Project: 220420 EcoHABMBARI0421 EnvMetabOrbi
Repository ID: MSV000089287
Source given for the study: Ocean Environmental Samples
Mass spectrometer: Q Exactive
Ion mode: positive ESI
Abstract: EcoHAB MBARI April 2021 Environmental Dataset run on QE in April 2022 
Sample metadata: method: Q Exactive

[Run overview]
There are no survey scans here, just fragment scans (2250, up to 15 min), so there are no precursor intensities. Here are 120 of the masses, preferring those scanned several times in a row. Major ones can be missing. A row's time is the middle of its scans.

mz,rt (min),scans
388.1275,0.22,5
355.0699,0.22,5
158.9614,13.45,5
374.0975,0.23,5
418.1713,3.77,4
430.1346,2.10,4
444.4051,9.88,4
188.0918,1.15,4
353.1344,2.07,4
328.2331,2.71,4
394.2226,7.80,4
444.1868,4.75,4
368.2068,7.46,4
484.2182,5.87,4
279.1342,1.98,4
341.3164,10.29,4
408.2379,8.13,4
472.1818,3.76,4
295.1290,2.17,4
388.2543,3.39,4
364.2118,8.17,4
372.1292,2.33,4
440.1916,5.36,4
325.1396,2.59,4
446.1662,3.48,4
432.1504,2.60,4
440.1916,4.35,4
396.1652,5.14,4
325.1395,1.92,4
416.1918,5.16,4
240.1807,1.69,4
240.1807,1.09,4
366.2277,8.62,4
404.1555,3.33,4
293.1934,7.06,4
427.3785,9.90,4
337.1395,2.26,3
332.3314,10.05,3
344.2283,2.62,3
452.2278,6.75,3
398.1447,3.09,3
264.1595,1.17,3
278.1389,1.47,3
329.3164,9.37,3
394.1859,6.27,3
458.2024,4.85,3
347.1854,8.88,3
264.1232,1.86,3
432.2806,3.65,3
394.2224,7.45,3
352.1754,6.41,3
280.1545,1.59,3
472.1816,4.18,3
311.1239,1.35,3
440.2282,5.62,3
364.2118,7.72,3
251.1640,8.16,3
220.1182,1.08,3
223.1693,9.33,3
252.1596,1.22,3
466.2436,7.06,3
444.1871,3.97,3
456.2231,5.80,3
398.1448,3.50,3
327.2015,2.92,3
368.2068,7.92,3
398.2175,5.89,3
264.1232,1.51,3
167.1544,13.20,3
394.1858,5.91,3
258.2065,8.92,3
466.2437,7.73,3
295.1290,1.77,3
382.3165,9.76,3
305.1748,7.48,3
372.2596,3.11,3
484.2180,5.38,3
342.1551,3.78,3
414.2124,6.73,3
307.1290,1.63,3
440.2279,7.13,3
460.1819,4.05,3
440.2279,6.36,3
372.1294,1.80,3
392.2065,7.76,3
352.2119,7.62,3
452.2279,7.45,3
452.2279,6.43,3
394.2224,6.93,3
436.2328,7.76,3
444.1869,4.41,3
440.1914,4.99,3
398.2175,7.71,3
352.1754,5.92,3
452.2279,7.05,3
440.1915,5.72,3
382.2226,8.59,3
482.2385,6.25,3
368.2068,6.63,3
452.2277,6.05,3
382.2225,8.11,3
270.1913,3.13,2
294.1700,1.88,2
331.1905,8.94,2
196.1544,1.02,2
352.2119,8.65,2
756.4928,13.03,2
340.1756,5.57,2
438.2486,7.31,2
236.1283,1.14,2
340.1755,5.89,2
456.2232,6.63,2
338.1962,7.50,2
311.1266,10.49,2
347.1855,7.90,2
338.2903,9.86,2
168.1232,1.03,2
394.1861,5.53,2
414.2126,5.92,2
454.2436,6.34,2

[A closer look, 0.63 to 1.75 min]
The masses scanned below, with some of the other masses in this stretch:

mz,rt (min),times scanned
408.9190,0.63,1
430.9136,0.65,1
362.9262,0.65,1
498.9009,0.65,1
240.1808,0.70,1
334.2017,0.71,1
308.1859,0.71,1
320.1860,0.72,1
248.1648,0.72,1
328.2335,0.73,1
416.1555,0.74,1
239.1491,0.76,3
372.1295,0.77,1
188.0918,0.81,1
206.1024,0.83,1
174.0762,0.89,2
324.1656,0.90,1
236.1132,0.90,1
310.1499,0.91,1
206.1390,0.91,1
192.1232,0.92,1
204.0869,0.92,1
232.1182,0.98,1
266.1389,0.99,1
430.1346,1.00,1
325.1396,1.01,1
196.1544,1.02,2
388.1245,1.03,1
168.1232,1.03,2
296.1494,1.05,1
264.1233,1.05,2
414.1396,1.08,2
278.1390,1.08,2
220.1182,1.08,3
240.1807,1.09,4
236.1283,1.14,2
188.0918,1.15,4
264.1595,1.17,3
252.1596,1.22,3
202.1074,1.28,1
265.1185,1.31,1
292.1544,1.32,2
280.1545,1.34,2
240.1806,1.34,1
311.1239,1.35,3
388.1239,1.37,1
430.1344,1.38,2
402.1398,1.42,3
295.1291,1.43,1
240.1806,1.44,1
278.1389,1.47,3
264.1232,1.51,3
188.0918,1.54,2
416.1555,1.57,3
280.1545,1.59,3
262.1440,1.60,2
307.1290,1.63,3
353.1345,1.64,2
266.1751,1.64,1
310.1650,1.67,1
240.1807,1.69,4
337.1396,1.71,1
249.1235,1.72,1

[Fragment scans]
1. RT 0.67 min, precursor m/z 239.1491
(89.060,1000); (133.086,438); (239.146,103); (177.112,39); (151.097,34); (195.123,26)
The ion is C10H23O6+. Likely class: Organooxygen compounds.
Assigned peaks:
  133.086 C6H13O3+
  89.060 C4H9O2+

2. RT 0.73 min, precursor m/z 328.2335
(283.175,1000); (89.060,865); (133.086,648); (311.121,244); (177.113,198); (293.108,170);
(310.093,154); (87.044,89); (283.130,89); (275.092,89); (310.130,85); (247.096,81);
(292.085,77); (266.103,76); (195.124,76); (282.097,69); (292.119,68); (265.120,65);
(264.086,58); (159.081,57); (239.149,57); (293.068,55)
Ion C14H34NO7+, likely [M+NH4]+ of C14H30O7; structure open. Likely class: Organooxygen compounds.
Assigned peaks:
  283.175 C12H27O7+
  239.149 C10H23O6+
  195.124 C8H19O5+
  177.113 C8H17O4+
  159.081 C11H11O+
  133.086 C6H13O3+
  89.060 C4H9O2+
  87.044 C4H7O2+

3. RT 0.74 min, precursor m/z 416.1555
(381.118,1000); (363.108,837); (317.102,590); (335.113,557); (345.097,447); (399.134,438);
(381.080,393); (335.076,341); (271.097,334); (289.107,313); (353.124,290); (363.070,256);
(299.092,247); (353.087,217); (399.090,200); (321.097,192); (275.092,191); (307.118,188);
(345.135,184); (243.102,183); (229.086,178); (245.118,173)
Ion C18H26NO10+, likely [M+NH4]+ of C18H22O10; structure open.
Assigned peaks:
  381.118 C18H21O9+
  363.108 C18H19O8+
  353.124 C17H21O8+
  353.087 C16H17O9+
  345.097 C18H17O7+
  335.113 C17H19O7+
  335.076 C16H15O8+
  321.097 C16H17O7+
  317.102 C17H17O6+
  307.118 C16H19O6+
  299.092 C17H15O5+
  289.107 C16H17O5+
  275.092 C15H15O5+
  271.097 C16H15O4+
  245.118 C15H17O3+
  243.102 C15H15O3+

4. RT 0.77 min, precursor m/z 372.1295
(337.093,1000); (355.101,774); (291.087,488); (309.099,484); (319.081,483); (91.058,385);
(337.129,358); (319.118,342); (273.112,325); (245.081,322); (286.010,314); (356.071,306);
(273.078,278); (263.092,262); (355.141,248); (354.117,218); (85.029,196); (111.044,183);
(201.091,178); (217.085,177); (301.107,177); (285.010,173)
The ion is C16H22NO9+.
Assigned peaks:
  337.093 C16H17O8+
  319.081 C16H15O7+
  291.087 C15H15O6+
  263.092 C14H15O5+
  245.081 C14H13O4+
  217.085 C13H13O3+
  201.091 C13H13O2+
  111.044 C6H7O2+
  85.029 C4H5O2+

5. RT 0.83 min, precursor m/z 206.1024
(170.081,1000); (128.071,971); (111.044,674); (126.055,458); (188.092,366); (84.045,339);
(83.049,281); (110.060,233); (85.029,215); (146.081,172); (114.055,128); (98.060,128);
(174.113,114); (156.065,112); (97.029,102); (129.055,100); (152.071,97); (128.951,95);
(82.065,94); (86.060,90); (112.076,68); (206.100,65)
Ion C8H16NO5+, likely [M+H]+ of C8H15NO5; structure open.
Assigned peaks:
  206.100 C8H16NO5+ precursor
  188.092 C8H14NO4+
  170.081 C8H12NO3+
  156.065 C7H10NO3+
  152.071 C8H10NO2+
  146.081 C6H12NO3+
  129.055 C6H9O3+
  128.071 C6H10NO2+
  126.055 C6H8NO2+
  114.055 C5H8NO2+
  112.076 C6H10NO+
  111.044 C6H7O2+
  110.060 C6H8NO+
  98.060 C5H8NO+
  97.029 C5H5O2+
  86.060 C4H8NO+
  85.029 C4H5O2+
  84.045 C4H6NO+
  83.049 C5H7O+
  82.065 C5H8N+

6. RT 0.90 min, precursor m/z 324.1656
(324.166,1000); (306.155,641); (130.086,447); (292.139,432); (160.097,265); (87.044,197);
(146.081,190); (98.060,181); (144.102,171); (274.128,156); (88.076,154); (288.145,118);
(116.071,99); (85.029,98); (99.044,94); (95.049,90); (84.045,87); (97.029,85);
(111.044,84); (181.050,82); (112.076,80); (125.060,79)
Precursor ion composition C13H26NO8+; no structure assigned.
Assigned peaks:
  324.166 C13H26NO8+ precursor
  306.155 C13H24NO7+
  292.139 C12H22NO7+
  288.145 C13H22NO6+
  274.128 C12H20NO6+
  160.097 C7H14NO3+
  146.081 C6H12NO3+
  144.102 C7H14NO2+
  130.086 C6H12NO2+
  125.060 C7H9O2+
  116.071 C5H10NO2+
  112.076 C6H10NO+
  111.044 C6H7O2+
  99.044 C5H7O2+
  98.060 C5H8NO+
  97.029 C5H5O2+
  95.049 C6H7O+
  88.076 C4H10NO+
  87.044 C4H7O2+
  85.029 C4H5O2+
  84.045 C4H6NO+

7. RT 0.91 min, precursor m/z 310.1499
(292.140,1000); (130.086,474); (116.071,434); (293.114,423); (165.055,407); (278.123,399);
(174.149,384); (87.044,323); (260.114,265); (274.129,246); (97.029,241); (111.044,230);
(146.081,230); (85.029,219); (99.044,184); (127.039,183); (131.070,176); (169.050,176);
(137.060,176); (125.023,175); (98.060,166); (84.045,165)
Tentative composition C12H24NO8+.
Assigned peaks:
  292.140 C12H22NO7+
  278.123 C11H20NO7+
  274.129 C12H20NO6+
  260.114 C11H18NO6+
  174.149 C9H20NO2+
  169.050 C8H9O4+
  165.055 C9H9O3+
  146.081 C6H12NO3+
  137.060 C8H9O2+
  131.070 C6H11O3+
  130.086 C6H12NO2+
  127.039 C6H7O3+
  125.023 C6H5O3+
  116.071 C5H10NO2+
  111.044 C6H7O2+
  99.044 C5H7O2+
  98.060 C5H8NO+
  97.029 C5H5O2+
  87.044 C4H7O2+
  85.029 C4H5O2+
  84.045 C4H6NO+

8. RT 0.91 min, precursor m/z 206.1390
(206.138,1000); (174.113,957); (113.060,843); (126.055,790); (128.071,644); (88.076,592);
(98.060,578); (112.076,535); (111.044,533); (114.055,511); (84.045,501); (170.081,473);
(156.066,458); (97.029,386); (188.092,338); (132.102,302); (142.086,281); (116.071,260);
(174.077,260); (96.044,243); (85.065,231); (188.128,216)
The ion is C9H20NO4+.
Assigned peaks:
  206.138 C9H20NO4+ precursor
  188.128 C9H18NO3+
  174.113 C8H16NO3+
  142.086 C7H12NO2+
  132.102 C6H14NO2+
  128.071 C6H10NO2+
  126.055 C6H8NO2+
  116.071 C5H10NO2+
  113.060 C6H9O2+
  112.076 C6H10NO+
  111.044 C6H7O2+
  98.060 C5H8NO+
  97.029 C5H5O2+
  96.044 C5H6NO+
  88.076 C4H10NO+
  85.065 C5H9O+
  84.045 C4H6NO+

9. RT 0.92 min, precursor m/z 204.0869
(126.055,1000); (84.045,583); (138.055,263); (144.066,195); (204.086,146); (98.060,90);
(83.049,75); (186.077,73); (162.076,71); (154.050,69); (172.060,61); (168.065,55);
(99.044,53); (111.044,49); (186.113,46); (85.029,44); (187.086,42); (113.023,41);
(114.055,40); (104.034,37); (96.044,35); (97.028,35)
The ion is C8H14NO5+. May be an in-source fragment.
Assigned peaks:
  204.086 C8H14NO5+ precursor
  186.077 C8H12NO4+
  172.060 C7H10NO4+
  168.065 C8H10NO3+
  162.076 C6H12NO4+
  154.050 C7H8NO3+
  144.066 C6H10NO3+
  138.055 C7H8NO2+
  126.055 C6H8NO2+
  114.055 C5H8NO2+
  113.023 C5H5O3+
  111.044 C6H7O2+
  99.044 C5H7O2+
  98.060 C5H8NO+
  85.029 C4H5O2+
  84.045 C4H6NO+
  83.049 C5H7O+

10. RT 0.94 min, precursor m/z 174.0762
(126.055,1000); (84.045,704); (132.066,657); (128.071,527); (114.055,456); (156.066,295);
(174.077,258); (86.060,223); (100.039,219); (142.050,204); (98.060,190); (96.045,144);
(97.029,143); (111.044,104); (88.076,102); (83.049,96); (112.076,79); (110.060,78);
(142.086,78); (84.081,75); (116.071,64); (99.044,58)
The ion is C7H12NO4+.
Assigned peaks:
  174.077 C7H12NO4+ precursor
  156.066 C7H10NO3+
  142.050 C6H8NO3+
  132.066 C5H10NO3+
  128.071 C6H10NO2+
  126.055 C6H8NO2+
  116.071 C5H10NO2+
  114.055 C5H8NO2+
  112.076 C6H10NO+
  111.044 C6H7O2+
  110.060 C6H8NO+
  100.039 C4H6NO2+
  99.044 C5H7O2+
  98.060 C5H8NO+
  97.029 C5H5O2+
  96.045 C5H6NO+
  88.076 C4H10NO+
  86.060 C4H8NO+
  84.081 C5H10N+
  84.045 C4H6NO+
  83.049 C5H7O+

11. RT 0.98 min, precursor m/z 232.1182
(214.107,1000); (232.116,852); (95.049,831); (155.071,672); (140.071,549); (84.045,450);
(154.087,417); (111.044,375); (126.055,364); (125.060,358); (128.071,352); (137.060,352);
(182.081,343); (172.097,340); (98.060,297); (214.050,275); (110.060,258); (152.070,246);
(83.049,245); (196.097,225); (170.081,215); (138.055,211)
The ion is C10H18NO5+.
Assigned peaks:
  232.116 C10H18NO5+ precursor
  214.107 C10H16NO4+
  196.097 C10H14NO3+
  182.081 C9H12NO3+
  172.097 C8H14NO3+
  170.081 C8H12NO3+
  155.071 C8H11O3+
  154.087 C8H12NO2+
  152.070 C8H10NO2+
  140.071 C7H10NO2+
  138.055 C7H8NO2+
  137.060 C8H9O2+
  128.071 C6H10NO2+
  126.055 C6H8NO2+
  125.060 C7H9O2+
  111.044 C6H7O2+
  110.060 C6H8NO+
  98.060 C5H8NO+
  95.049 C6H7O+
  84.045 C4H6NO+
  83.049 C5H7O+

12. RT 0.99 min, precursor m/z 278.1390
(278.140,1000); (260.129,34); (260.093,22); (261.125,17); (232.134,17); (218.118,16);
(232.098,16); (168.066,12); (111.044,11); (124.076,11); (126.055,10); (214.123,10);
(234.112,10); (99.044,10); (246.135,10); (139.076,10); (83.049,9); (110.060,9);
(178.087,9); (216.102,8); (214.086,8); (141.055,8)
The ion is C15H20NO4+.
Assigned peaks:
  278.140 C15H20NO4+ precursor
  260.129 C15H18NO3+
  234.112 C13H16NO3+
  232.134 C14H18NO2+
  232.098 C13H14NO3+
  218.118 C13H16NO2+
  216.102 C13H14NO2+
  214.123 C14H16NO+
  214.086 C13H12NO2+
  178.087 C10H12NO2+
  168.066 C8H10NO3+
  141.055 C7H9O3+
  139.076 C8H11O2+
  126.055 C6H8NO2+
  124.076 C7H10NO+
  111.044 C6H7O2+
  110.060 C6H8NO+
  99.044 C5H7O2+
  83.049 C5H7O+

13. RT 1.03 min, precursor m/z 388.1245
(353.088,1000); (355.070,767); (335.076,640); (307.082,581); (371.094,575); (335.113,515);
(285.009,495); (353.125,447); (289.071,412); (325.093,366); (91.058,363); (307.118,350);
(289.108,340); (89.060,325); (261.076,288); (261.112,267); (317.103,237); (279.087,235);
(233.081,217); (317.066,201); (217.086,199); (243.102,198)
Ion C16H22NO10+, likely [M+NH4]+ of C16H18O10; structure open.
Assigned peaks:
  353.088 C16H17O9+
  335.076 C16H15O8+
  325.093 C15H17O8+
  317.066 C16H13O7+
  307.082 C15H15O7+
  289.071 C15H13O6+
  279.087 C14H15O6+
  261.112 C15H17O4+
  261.076 C14H13O5+
  243.102 C15H15O3+
  233.081 C13H13O4+
  217.086 C13H13O3+
  89.060 C4H9O2+

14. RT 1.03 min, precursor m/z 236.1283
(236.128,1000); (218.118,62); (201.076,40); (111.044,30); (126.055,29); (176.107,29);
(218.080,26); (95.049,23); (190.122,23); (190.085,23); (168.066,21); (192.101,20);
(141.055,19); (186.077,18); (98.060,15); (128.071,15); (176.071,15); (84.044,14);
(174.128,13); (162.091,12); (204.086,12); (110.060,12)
The ion is C13H18NO3+.
Assigned peaks:
  236.128 C13H18NO3+ precursor
  218.118 C13H16NO2+
  192.101 C11H14NO2+
  176.107 C11H14NO+
  176.071 C10H10NO2+
  174.128 C12H16N+
  168.066 C8H10NO3+
  162.091 C10H12NO+
  141.055 C7H9O3+
  128.071 C6H10NO2+
  126.055 C6H8NO2+
  111.044 C6H7O2+
  110.060 C6H8NO+
  98.060 C5H8NO+
  95.049 C6H7O+
  84.044 C4H6NO+

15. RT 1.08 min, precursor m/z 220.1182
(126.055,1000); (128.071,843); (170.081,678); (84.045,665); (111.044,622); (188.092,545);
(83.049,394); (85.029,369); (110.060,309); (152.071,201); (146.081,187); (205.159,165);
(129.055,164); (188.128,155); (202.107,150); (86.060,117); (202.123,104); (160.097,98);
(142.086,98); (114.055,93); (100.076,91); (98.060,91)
Ion C9H18NO5+, likely [M+H]+ of C9H17NO5; structure open. Likely class: Organooxygen compounds.
Assigned peaks:
  202.107 C9H16NO4+
  188.092 C8H14NO4+
  170.081 C8H12NO3+
  160.097 C7H14NO3+
  152.071 C8H10NO2+
  146.081 C6H12NO3+
  142.086 C7H12NO2+
  129.055 C6H9O3+
  128.071 C6H10NO2+
  126.055 C6H8NO2+
  114.055 C5H8NO2+
  111.044 C6H7O2+
  110.060 C6H8NO+
  100.076 C5H10NO+
  98.060 C5H8NO+
  86.060 C4H8NO+
  85.029 C4H5O2+
  84.045 C4H6NO+
  83.049 C5H7O+

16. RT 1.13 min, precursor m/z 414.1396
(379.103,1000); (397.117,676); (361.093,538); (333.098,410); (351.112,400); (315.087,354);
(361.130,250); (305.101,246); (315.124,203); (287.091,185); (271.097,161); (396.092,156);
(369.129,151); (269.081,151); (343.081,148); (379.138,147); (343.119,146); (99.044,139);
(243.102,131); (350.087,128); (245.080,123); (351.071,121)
Ion C18H24NO10+, likely [M+NH4]+ of C18H20O10; structure open.
Assigned peaks:
  379.103 C18H19O9+
  361.093 C18H17O8+
  351.071 C16H15O9+
  350.087 C16H16NO8+
  343.081 C18H15O7+
  333.098 C17H17O7+
  315.087 C17H15O6+
  287.091 C16H15O5+
  271.097 C16H15O4+
  269.081 C16H13O4+
  245.080 C14H13O4+
  243.102 C15H15O3+
  99.044 C5H7O2+

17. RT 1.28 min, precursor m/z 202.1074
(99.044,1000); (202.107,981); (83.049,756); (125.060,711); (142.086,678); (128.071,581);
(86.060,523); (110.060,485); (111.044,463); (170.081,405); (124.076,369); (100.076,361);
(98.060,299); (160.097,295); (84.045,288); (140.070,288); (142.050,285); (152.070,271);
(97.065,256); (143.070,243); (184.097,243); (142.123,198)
The ion is C9H16NO4+.
Assigned peaks:
  202.107 C9H16NO4+ precursor
  184.097 C9H14NO3+
  170.081 C8H12NO3+
  160.097 C7H14NO3+
  152.070 C8H10NO2+
  143.070 C7H11O3+
  142.086 C7H12NO2+
  142.050 C6H8NO3+
  140.070 C7H10NO2+
  128.071 C6H10NO2+
  125.060 C7H9O2+
  124.076 C7H10NO+
  111.044 C6H7O2+
  110.060 C6H8NO+
  100.076 C5H10NO+
  99.044 C5H7O2+
  98.060 C5H8NO+
  97.065 C6H9O+
  86.060 C4H8NO+
  84.045 C4H6NO+
  83.049 C5H7O+

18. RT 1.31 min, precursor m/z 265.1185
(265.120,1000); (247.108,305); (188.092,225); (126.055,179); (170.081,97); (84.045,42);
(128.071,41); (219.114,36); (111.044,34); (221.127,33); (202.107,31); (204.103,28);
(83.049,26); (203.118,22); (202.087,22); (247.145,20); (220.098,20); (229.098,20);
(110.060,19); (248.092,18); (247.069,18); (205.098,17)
The ion is C13H17N2O4+.
Assigned peaks:
  265.120 C13H17N2O4+ precursor
  248.092 C13H14NO4+
  247.108 C13H15N2O3+
  229.098 C13H13N2O2+
  220.098 C12H14NO3+
  219.114 C12H15N2O2+
  205.098 C11H13N2O2+
  203.118 C12H15N2O+
  202.087 C12H12NO2+
  188.092 C8H14NO4+
  170.081 C8H12NO3+
  128.071 C6H10NO2+
  126.055 C6H8NO2+
  111.044 C6H7O2+
  110.060 C6H8NO+
  84.045 C4H6NO+
  83.049 C5H7O+

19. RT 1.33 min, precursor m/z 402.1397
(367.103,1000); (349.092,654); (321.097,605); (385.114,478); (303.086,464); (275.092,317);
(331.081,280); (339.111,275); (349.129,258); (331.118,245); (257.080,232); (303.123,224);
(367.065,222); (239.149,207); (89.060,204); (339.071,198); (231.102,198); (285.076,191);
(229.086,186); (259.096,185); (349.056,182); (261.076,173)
Ion C17H24NO10+, likely [M+NH4]+ of C17H20O10; structure open.
Assigned peaks:
  385.114 C17H21O10+
  367.103 C17H19O9+
  349.092 C17H17O8+
  339.071 C15H15O9+
  331.081 C17H15O7+
  321.097 C16H17O7+
  303.086 C16H15O6+
  285.076 C16H13O5+
  275.092 C15H15O5+
  261.076 C14H13O5+
  259.096 C15H15O4+
  257.080 C15H13O4+
  231.102 C14H15O3+
  229.086 C14H13O3+
  89.060 C4H9O2+

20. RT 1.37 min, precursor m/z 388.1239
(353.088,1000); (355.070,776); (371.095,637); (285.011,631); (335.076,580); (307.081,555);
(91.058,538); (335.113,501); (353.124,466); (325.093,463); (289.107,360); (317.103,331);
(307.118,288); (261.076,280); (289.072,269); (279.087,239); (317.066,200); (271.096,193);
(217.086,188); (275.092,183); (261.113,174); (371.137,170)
Ion C16H22NO10+, likely [M+NH4]+ of C16H18O10; structure open.
Assigned peaks:
  353.088 C16H17O9+
  335.076 C16H15O8+
  325.093 C15H17O8+
  317.066 C16H13O7+
  307.081 C15H15O7+
  289.072 C15H13O6+
  279.087 C14H15O6+
  275.092 C15H15O5+
  261.113 C15H17O4+
  261.076 C14H13O5+
  217.086 C13H13O3+

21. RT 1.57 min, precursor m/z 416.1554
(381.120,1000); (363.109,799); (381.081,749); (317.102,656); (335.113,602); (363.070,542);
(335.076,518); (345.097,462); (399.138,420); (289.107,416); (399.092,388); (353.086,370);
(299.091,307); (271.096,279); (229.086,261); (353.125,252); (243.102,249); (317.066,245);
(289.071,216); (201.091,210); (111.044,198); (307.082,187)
Ion C18H26NO10+, likely [M+NH4]+ of C18H22O10; structure open.
Assigned peaks:
  363.109 C18H19O8+
  353.086 C16H17O9+
  345.097 C18H17O7+
  335.113 C17H19O7+
  335.076 C16H15O8+
  317.102 C17H17O6+
  317.066 C16H13O7+
  307.082 C15H15O7+
  299.091 C17H15O5+
  289.107 C16H17O5+
  289.071 C15H13O6+
  271.096 C16H15O4+
  243.102 C15H15O3+
  201.091 C13H13O2+
  111.044 C6H7O2+

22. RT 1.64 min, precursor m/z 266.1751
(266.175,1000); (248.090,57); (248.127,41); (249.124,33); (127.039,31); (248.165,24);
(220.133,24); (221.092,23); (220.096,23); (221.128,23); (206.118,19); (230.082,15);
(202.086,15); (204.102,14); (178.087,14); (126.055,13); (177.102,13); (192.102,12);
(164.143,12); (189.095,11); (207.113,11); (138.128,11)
Precursor loses H2O to 248.165, C2H6O to 220.133. By mass alone: 138.128 C9H16N+, 127.039 C6H7O3+, 126.055 C6H8NO2+. No formula scored well. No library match.

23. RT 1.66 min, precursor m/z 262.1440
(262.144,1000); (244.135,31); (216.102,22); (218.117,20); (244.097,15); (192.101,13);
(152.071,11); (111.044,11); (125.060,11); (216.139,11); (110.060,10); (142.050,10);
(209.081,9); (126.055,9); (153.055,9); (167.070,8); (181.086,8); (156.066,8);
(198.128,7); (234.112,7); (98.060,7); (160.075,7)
Ion C15H20NO3+, likely [M+H]+ of C15H19NO3; structure open.
Assigned peaks:
  262.144 C15H20NO3+ precursor
  234.112 C13H16NO3+
  218.117 C13H16NO2+
  216.139 C14H18NO+
  216.102 C13H14NO2+
  198.128 C14H16N+
  192.101 C11H14NO2+
  181.086 C10H13O3+
  167.070 C9H11O3+
  160.075 C10H10NO+
  156.066 C7H10NO3+
  153.055 C8H9O3+
  152.071 C8H10NO2+
  142.050 C6H8NO3+
  126.055 C6H8NO2+
  125.060 C7H9O2+
  111.044 C6H7O2+
  110.060 C6H8NO+
  98.060 C5H8NO+
Structure candidates for C15H19NO3 [M+H]+, most likely first:
  CC1=C2C3OC(=O)C(C)C3CCC2(C)C=CC1=NO, p=0.30
  O=C1C=C2C(CCN3C(=O)CC4CCCCC243)CO1, p=0.20
  CC1=C2CC34OC3(C)CC3NC34C(C)CC2OC1=O, p=0.10
  something else, p=0.40

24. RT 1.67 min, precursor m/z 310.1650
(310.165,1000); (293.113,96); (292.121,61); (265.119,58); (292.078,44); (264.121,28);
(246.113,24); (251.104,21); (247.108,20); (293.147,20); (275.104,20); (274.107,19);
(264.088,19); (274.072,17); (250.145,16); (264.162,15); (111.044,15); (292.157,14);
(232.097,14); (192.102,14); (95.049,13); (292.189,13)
Tentative composition C16H24NO5+.

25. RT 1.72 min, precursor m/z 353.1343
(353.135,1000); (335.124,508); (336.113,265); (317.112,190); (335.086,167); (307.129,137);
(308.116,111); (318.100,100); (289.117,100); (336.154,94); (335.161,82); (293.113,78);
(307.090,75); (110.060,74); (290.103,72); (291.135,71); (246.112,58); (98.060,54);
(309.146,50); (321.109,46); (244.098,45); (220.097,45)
Tentative composition C16H21N2O7+.
Assigned peaks:
  353.135 C16H21N2O7+ precursor
  335.124 C16H19N2O6+
  321.109 C15H17N2O6+
  307.129 C15H19N2O5+
  293.113 C14H17N2O5+
  291.135 C15H19N2O4+
  290.103 C15H16NO5+
  289.117 C12H19NO7+•
  246.112 C14H16NO3+
  244.098 C14H14NO3+
  220.097 C12H14NO3+
  110.060 C6H8NO+
  98.060 C5H8NO+

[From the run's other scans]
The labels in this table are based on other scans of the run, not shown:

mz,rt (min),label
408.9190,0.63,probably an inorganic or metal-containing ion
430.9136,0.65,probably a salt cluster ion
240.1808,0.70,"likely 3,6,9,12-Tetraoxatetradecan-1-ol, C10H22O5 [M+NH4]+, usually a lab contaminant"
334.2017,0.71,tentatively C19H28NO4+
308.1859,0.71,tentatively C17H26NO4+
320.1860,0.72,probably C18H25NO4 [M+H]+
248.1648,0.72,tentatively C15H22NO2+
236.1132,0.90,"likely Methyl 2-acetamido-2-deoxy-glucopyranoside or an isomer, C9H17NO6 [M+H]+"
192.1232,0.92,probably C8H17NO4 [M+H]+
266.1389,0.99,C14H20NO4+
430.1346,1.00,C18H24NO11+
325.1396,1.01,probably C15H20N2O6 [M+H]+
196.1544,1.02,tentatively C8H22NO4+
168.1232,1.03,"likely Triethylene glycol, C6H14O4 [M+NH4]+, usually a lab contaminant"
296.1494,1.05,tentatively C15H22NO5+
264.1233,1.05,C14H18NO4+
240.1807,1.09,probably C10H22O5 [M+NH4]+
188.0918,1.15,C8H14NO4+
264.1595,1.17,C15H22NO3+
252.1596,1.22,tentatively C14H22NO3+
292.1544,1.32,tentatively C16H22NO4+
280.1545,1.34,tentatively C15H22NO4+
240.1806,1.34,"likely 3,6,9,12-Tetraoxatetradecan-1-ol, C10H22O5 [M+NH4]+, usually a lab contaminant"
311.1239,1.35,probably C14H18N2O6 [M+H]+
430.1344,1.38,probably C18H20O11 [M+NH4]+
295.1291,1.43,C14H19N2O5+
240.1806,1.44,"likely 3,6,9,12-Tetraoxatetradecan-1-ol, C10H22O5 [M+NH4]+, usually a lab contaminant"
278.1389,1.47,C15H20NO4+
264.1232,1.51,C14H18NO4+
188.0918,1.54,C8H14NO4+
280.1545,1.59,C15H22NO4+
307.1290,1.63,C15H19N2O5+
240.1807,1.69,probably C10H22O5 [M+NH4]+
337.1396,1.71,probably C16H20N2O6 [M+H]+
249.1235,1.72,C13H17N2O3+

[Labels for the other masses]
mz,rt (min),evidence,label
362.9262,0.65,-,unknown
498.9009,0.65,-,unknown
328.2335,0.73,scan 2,probably C14H30O7 [M+NH4]+
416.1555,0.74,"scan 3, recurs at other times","probably C18H22O10 [M+NH4]+ (perhaps background, or a peak's tail)"
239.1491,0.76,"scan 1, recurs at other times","C10H23O6+ (perhaps background, or a peak's tail)"
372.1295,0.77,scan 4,C16H22NO9+
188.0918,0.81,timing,probably [M+H-H2O]+ of the molecule that gives 206.1024 (C8H15NO5)
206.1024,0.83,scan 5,probably C8H15NO5 [M+H]+
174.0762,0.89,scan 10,C7H12NO4+
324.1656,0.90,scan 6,C13H26NO8+
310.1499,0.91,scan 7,tentatively C12H24NO8+
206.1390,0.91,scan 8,C9H20NO4+
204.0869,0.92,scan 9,C8H14NO5+
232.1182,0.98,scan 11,C10H18NO5+
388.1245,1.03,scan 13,probably C16H18O10 [M+NH4]+
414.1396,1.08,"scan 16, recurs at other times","probably C18H20O10 [M+NH4]+ (perhaps background, or a peak's tail)"
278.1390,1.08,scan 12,C15H20NO4+
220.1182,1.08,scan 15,probably C9H17NO5 [M+H]+
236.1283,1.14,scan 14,C13H18NO3+
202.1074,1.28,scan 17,C9H16NO4+
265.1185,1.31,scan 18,C13H17N2O4+
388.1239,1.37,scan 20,probably C16H18O10 [M+NH4]+
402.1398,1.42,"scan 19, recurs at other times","probably C17H20O10 [M+NH4]+ (perhaps background, or a peak's tail)"
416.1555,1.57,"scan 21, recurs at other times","probably C18H22O10 [M+NH4]+ (perhaps background, or a peak's tail)"
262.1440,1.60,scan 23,probably C15H19NO3 [M+H]+
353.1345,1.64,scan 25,tentatively C16H21N2O7+
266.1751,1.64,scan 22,unknown
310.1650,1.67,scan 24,tentatively C16H24NO5+

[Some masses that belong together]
- At 0.83 min, 2 masses probably come from one molecule, C8H15NO5: 206.1024 [M+H]+ and 188.0918 [M+H-H2O]+.